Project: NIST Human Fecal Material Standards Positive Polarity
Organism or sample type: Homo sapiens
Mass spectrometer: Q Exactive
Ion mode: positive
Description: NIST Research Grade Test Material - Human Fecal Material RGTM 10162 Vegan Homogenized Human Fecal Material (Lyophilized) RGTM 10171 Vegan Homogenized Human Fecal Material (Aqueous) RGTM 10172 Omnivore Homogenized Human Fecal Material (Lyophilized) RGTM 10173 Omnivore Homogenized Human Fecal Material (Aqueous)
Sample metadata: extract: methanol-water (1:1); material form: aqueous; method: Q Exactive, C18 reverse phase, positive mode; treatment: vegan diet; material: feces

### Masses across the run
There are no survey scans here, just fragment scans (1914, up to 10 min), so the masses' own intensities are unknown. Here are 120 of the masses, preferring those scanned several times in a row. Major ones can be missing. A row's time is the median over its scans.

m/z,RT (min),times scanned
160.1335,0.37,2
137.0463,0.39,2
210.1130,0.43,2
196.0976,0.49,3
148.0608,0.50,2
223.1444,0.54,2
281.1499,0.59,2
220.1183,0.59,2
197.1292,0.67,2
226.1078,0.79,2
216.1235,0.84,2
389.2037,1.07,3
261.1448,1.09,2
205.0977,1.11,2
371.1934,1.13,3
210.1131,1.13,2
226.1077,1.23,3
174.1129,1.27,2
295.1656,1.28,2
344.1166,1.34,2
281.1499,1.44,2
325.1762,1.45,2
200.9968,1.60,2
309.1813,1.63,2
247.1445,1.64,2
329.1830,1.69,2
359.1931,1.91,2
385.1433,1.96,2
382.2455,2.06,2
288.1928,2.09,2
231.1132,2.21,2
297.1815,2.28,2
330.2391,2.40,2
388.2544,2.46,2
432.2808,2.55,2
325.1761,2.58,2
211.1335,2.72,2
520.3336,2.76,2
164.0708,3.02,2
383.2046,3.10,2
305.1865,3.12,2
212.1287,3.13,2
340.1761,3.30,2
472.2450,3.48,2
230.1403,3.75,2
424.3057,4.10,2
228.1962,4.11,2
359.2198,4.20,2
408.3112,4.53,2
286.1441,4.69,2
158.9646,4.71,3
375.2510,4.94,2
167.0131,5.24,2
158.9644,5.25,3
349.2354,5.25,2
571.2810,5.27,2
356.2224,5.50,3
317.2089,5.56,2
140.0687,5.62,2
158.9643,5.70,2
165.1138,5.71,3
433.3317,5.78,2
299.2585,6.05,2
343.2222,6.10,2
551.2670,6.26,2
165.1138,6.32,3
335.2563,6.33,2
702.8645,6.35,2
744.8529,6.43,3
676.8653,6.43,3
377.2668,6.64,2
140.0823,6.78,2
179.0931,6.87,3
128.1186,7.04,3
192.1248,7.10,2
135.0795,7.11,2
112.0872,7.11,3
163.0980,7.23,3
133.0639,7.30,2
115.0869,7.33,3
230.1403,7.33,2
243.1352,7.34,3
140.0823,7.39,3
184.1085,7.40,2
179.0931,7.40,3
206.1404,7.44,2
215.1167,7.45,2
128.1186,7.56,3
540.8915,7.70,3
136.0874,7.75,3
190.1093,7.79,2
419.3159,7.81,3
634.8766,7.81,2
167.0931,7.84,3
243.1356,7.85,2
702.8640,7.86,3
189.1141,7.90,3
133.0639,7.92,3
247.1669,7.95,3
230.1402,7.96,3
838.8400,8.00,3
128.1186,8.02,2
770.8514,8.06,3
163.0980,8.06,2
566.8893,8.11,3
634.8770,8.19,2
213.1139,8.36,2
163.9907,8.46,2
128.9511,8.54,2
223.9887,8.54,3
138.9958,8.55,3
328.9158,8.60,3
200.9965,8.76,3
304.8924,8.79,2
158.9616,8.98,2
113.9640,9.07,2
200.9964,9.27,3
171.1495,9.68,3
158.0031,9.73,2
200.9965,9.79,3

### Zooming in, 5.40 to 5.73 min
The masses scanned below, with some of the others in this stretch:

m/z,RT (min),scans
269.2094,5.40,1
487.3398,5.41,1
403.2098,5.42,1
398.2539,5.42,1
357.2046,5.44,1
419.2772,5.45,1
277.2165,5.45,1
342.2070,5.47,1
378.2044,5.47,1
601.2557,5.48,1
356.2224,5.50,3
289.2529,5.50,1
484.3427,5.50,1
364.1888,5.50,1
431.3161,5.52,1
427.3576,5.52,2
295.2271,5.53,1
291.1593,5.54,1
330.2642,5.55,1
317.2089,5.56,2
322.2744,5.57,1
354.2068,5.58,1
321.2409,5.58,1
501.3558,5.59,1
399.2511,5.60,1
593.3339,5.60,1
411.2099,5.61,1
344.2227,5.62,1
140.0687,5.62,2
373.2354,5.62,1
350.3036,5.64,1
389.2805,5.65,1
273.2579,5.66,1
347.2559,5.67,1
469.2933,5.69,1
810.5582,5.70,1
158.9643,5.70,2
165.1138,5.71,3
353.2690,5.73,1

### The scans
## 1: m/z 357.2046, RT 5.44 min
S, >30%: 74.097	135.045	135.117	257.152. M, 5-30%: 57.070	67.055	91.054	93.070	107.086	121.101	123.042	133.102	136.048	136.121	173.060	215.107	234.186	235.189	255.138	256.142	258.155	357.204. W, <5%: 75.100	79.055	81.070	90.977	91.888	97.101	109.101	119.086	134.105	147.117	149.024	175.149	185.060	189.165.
Likely formula C20H30O4 ([M+Na]+, ion C20H30NaO4+).

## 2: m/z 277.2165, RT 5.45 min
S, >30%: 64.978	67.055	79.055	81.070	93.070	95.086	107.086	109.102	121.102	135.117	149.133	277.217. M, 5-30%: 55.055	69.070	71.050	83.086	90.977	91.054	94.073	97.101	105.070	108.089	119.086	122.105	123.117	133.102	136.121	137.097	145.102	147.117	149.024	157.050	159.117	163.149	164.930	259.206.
Assigned ions: 135.117 C10H15+, 121.102 C9H13+, 95.086 C7H11+. Composition C18H29O2+; not identified further. May be an in-source fragment.

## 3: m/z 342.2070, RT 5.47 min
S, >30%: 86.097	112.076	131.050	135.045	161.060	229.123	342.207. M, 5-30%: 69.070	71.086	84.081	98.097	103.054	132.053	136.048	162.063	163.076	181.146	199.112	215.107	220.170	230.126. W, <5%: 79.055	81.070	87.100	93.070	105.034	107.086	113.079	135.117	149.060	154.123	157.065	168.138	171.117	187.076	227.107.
Assigned ions: 135.045 C8H7O2+, 86.097 C5H12N+. Putatively Pipernonaline (C21H27NO3, [M+H]+): O=C(C=CCCCCC=Cc1ccc2c(c1)OCO2)N1CCCCC1 Isomers are not excluded. Belongs to Benzodioxoles.

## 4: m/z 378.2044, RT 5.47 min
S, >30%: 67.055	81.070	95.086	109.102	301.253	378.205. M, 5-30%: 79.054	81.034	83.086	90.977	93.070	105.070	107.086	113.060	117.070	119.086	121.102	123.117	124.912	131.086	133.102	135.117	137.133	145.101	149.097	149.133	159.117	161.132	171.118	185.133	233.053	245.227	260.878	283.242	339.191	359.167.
[M+Na]+ of C22H29NO3; a weak lead is CC(C)CNC(=O)C=CC=CC=CCCCCc1ccc2c(c1)OCO2 or something close to it. Class: Benzodioxoles. This ion alone may not settle the call.

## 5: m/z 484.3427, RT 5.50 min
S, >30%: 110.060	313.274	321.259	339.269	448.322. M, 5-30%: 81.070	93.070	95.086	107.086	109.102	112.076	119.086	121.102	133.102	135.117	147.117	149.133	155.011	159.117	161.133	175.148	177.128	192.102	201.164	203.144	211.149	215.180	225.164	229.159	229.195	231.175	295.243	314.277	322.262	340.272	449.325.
Fragment formulas: 448.322 C30H42NO2+, 339.269 C24H35O+, 321.259 C24H33+, 215.180 C16H23+, 192.102 C11H14NO2+, 110.060 C6H8NO+. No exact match. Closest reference: Phe-DCA, CC(CCC(=O)NC(Cc1ccccc1)C(=O)O)C1CCC2C3CCC4CC(O)CCC4(C)C3CC(O)C12C ([M+H]+ 540.3684), shifted by -56.0262 (-C3H4O). Formula C30H45NO4, [M+H]+. The scaffold is a hypothesis.

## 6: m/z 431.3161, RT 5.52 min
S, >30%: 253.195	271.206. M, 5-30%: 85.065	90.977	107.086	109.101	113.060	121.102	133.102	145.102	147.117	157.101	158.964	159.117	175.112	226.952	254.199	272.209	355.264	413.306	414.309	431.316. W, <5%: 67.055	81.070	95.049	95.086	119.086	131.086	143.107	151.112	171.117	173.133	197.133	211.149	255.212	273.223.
Assigned ions: 271.206 C19H27O+, 253.195 C19H25+, 157.101 C12H13+, 121.102 C9H13+. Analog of diosgenin (CC1CCC2(OC1)OC1CC3C4CC=C5CC(O)CCC5(C)C4CCC3(C)C1C2C); mass difference +15.9949, +O. Ion C27H43O4+, neutral C27H42O4. The formula is firmer than the structure.

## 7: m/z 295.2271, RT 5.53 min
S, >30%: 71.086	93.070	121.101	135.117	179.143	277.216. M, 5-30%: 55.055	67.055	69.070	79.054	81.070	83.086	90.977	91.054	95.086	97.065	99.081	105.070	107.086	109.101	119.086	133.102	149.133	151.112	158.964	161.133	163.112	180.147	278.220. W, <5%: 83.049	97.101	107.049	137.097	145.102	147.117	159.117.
Fragment formulas: 179.143 C12H19O+, 135.117 C10H15+, 71.086 C5H11+. C18H30O3, seen as [M+H]+: FA 18:3;O. Only the carbons, unsaturation and extra oxygens of the chain are known. Belongs to fatty acid.

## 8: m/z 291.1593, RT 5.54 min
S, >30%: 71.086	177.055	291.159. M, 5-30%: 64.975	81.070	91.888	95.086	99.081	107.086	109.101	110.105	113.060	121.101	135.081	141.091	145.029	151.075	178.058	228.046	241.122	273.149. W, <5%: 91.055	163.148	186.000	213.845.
Peaks explained: 177.055 C10H9O3+, 99.081 C6H11O+, 71.086 C5H11+. Composition C17H23O4+; not identified further.

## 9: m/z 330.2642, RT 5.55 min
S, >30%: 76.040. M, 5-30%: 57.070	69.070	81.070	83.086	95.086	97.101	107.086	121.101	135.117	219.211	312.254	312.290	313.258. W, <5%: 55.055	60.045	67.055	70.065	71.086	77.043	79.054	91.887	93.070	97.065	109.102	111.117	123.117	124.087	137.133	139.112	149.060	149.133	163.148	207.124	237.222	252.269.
Assigned product ions: 312.254 C18H34NO3+, 135.117 C10H15+, 121.101 C9H13+, 83.086 C6H11+, 81.070 C6H9+, 76.040 C2H6NO2+. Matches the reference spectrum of 3-hydroxyhexadecanoyl glycine. Formula C18H35NO4, ion [M+H]+, structure C(CCCCC)CCCCCCCC(O)CC(=O)NCC(=O)O. Branching and double-bond position are not determined by this spectrum. Belongs to Organic acids and derivatives > Carboxylic acids and derivatives.

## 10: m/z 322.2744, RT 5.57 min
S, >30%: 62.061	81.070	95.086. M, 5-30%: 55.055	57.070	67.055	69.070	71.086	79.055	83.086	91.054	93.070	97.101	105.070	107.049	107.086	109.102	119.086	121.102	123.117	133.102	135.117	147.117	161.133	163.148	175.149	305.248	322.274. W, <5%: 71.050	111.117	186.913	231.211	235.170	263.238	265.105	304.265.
Fragment formulas: 95.086 C7H11+, 81.070 C6H9+, 62.061 C2H8NO+. [M+H]+ of NAE 18:3, C20H35NO2 (rule-based lipid annotation).

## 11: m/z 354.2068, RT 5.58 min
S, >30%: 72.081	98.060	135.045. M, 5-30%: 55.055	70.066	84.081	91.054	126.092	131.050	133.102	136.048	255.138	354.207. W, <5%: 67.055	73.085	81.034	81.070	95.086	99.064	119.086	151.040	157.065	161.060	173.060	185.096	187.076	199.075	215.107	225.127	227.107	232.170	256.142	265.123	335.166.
Assigned product ions: 135.045 C8H7O2+, 98.060 C5H8NO+. Composition C22H28NO3+; not identified further. Class: Benzodioxoles.

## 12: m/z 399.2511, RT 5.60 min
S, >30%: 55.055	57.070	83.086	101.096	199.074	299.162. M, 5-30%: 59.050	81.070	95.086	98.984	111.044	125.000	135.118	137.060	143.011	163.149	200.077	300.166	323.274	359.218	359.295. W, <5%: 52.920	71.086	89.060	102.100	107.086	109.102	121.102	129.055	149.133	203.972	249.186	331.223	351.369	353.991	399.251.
Fragments: 299.162 C12H28O6P+, 199.074 C6H16O5P+, 101.096 C6H13O+, 57.070 C4H9+. Tri(butoxyethyl)phosphate, CCCCOCCOP(=O)(OCCOCCCC)OCCOCCCC; C18H39O7P, [M+H]+. No standard was run. Class: Organic phosphoric acids and derivatives.
Structure candidates for C18H39O7P [M+H]+, most likely first: Tri(butoxyethyl)phosphate, CCCCOCCOP(=O)(OCCOCCCC)OCCOCCCC, p=94%; something else, p=6%

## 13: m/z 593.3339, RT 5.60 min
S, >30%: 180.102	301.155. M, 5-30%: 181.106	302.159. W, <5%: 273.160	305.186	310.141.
Assigned ions: 301.155 C17H21N2O3+, 180.102 C10H14NO2+. Composition C33H45N4O6+; not identified further. Class: Tetrapyrroles and derivatives.

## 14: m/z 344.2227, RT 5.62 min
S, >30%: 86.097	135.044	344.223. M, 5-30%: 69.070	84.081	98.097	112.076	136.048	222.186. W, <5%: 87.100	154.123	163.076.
Peaks explained: 135.044 C8H7O2+, 112.076 C6H10NO+, 86.097 C5H12N+. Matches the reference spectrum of Piperolein B. Formula C21H29NO3, ion [M+H]+, structure O=C(CCCCCCC=Cc1ccc2c(c1)OCO2)N1CCCCC1.

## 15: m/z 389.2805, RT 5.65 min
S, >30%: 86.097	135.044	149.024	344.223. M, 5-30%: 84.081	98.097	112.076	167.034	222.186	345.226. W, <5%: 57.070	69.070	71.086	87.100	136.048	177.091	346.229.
Fragment formulas: 344.223 C21H30NO3+, 149.024 C8H5O3+, 135.044 C8H7O2+, 112.076 C6H10NO+, 86.097 C5H12N+, 84.081 C5H10N+. Likely formula C23H33NO3 ([M+NH4]+, ion C23H37N2O3+). Class: Benzodioxoles.
Structure candidates for C23H33NO3 [M+NH4]+, most likely first: 11-(1,3-benzodioxol-5-yl)-1-piperidin-1-ylundec-10-en-1-one, O=C(CCCCCCCCC=Cc1ccc2c(c1)OCO2)N1CCCCC1 (in silico), p=21%; something else, p=79%

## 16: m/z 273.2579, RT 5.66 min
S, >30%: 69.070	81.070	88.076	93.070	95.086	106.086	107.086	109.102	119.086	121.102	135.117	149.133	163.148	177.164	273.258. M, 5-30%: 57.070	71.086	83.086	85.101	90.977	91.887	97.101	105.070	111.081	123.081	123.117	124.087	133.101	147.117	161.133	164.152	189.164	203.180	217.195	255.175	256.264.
Fragments: 109.102 C8H13+, 95.086 C7H11+. Composition C20H33+; not identified further.

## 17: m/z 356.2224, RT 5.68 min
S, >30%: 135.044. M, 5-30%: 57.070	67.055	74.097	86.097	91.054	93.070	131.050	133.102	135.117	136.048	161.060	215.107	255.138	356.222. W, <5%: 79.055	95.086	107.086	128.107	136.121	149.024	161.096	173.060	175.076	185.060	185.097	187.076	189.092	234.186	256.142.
This mass peaks at the same time as that of scan 4, and the two masses fit one molecule, C22H29NO3, as [M+Na]+ there and [M+H]+ here. That would make the ion C22H30NO3+.

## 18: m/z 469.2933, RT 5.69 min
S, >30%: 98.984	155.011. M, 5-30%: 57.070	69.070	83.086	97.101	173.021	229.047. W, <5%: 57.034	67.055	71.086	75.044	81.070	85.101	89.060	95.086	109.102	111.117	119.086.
Fragment formulas: 155.011 C3H8O5P+, 98.984 H4O4P+. Lipid LPG O-16:1 (C22H45O8P, [M+H]+); chains and positions are not fixed.

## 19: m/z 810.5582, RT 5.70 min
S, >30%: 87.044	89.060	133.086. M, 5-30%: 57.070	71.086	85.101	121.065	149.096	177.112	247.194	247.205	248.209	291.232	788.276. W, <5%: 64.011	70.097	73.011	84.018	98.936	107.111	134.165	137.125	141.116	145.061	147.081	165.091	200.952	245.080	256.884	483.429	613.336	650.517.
Fragments: 133.086 C6H13O3+, 89.060 C4H9O2+, 87.044 C4H7O2+, 71.086 C5H11+. Likely formula C41H76O14 ([M+NH4]+, ion C41H80NO14+). Class: Phenol ethers.
Structure candidates for C41H76O14 [M+NH4]+, most likely first: CCCCCCCCCc1ccc(OCCOCCOCCOCCOCCOCCOCCOCCOCCOCCOCCOCCOCCO)cc1, p=46%; CCCCCCC(C)(C)c1ccc(OCCOCCOCCOCCOCCOCCOCCOCCOCCOCCOCCOCCOCCO)cc1, p=7%; CCC(C)CCC(CC)c1ccc(OCCOCCOCCOCCOCCOCCOCCOCCOCCOCCOCCOCCOCCO)cc1, p=5%; CCCCCC(C)(CC)c1ccc(OCCOCCOCCOCCOCCOCCOCCOCCOCCOCCOCCOCCOCCO)cc1, p=4%; something else, p=38%

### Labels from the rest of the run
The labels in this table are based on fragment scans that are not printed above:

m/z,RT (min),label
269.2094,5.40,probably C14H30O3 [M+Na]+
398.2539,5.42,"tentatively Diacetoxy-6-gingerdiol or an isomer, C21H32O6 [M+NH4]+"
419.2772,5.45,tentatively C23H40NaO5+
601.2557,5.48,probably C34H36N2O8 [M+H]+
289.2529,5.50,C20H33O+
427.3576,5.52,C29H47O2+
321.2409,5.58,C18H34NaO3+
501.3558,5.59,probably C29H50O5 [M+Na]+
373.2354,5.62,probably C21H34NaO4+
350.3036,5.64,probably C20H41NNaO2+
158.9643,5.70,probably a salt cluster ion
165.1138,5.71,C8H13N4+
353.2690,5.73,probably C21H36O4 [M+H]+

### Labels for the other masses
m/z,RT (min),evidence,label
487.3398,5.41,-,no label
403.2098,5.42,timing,probably [M+Na]+ of the molecule that gives 398.2539 (tentatively Diacetoxy-6-gingerdiol or an isomer)
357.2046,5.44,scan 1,probably C20H30O4 [M+Na]+
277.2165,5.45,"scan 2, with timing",probably [M+H-H2O]+ of the molecule that gives 295.2271 (putatively FA 18:3;O)
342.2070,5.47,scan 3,"putatively Pipernonaline, C21H27NO3 [M+H]+"
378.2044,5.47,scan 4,"tentatively CC(C)CNC(=O)C=CC=CC=CCCCCc1ccc2c(c1)OCO2 or an isomer, C22H29NO3 [M+Na]+"
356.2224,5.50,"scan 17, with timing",probably [M+H]+ of the molecule that gives 378.2044 (tentatively CC(C)CNC(=O)C=CC=CC=CCCCCc1ccc2c(c1)OCO2 or an isomer)
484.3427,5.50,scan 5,probably C30H45NO4 [M+H]+
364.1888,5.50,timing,probably [M+Na]+ of the molecule that gives 342.2070 (putatively Pipernonaline)
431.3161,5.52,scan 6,C27H43O4+
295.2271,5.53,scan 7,"putatively FA 18:3;O, C18H30O3 [M+H]+"
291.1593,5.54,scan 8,C17H23O4+
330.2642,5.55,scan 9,"putatively 3-hydroxyhexadecanoyl glycine or an isomer, C18H35NO4 [M+H]+"
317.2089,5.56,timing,probably [M+Na]+ of the molecule that gives 295.2271 (putatively FA 18:3;O)
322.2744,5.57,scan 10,"NAE 18:3, C20H35NO2 [M+H]+"
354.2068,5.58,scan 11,C22H28NO3+
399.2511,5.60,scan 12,"Tri(butoxyethyl)phosphate, C18H39O7P [M+H]+, usually a lab contaminant"
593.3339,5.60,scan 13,C33H45N4O6+
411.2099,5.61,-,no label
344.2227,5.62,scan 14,"putatively Piperolein B, C21H29NO3 [M+H]+"
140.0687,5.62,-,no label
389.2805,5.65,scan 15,probably C23H33NO3 [M+NH4]+
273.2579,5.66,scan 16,C20H33+
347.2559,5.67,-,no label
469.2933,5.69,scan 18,"LPG O-16:1, C22H45O8P [M+H]+"
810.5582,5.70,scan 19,probably C41H76O14 [M+NH4]+

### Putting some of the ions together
- At 5.42 min, 2 masses probably come from one molecule, tentatively Diacetoxy-6-gingerdiol or an isomer (C21H32O6): 398.2539 [M+NH4]+ and 403.2098 [M+Na]+.
- At 5.47 min, 2 masses probably come from one molecule, putatively Pipernonaline (C21H27NO3): 342.2070 [M+H]+ and 364.1888 [M+Na]+.
- At 5.47 min, 2 masses probably come from one molecule, tentatively CC(C)CNC(=O)C=CC=CC=CCCCCc1ccc2c(c1)OCO2 or an isomer (C22H29NO3): 378.2044 [M+Na]+ and 356.2224 [M+H]+.
- At 5.53 min, 3 masses probably come from one molecule, putatively FA 18:3;O (C18H30O3): 295.2271 [M+H]+, 317.2089 [M+Na]+ and 277.2165 [M+H-H2O]+.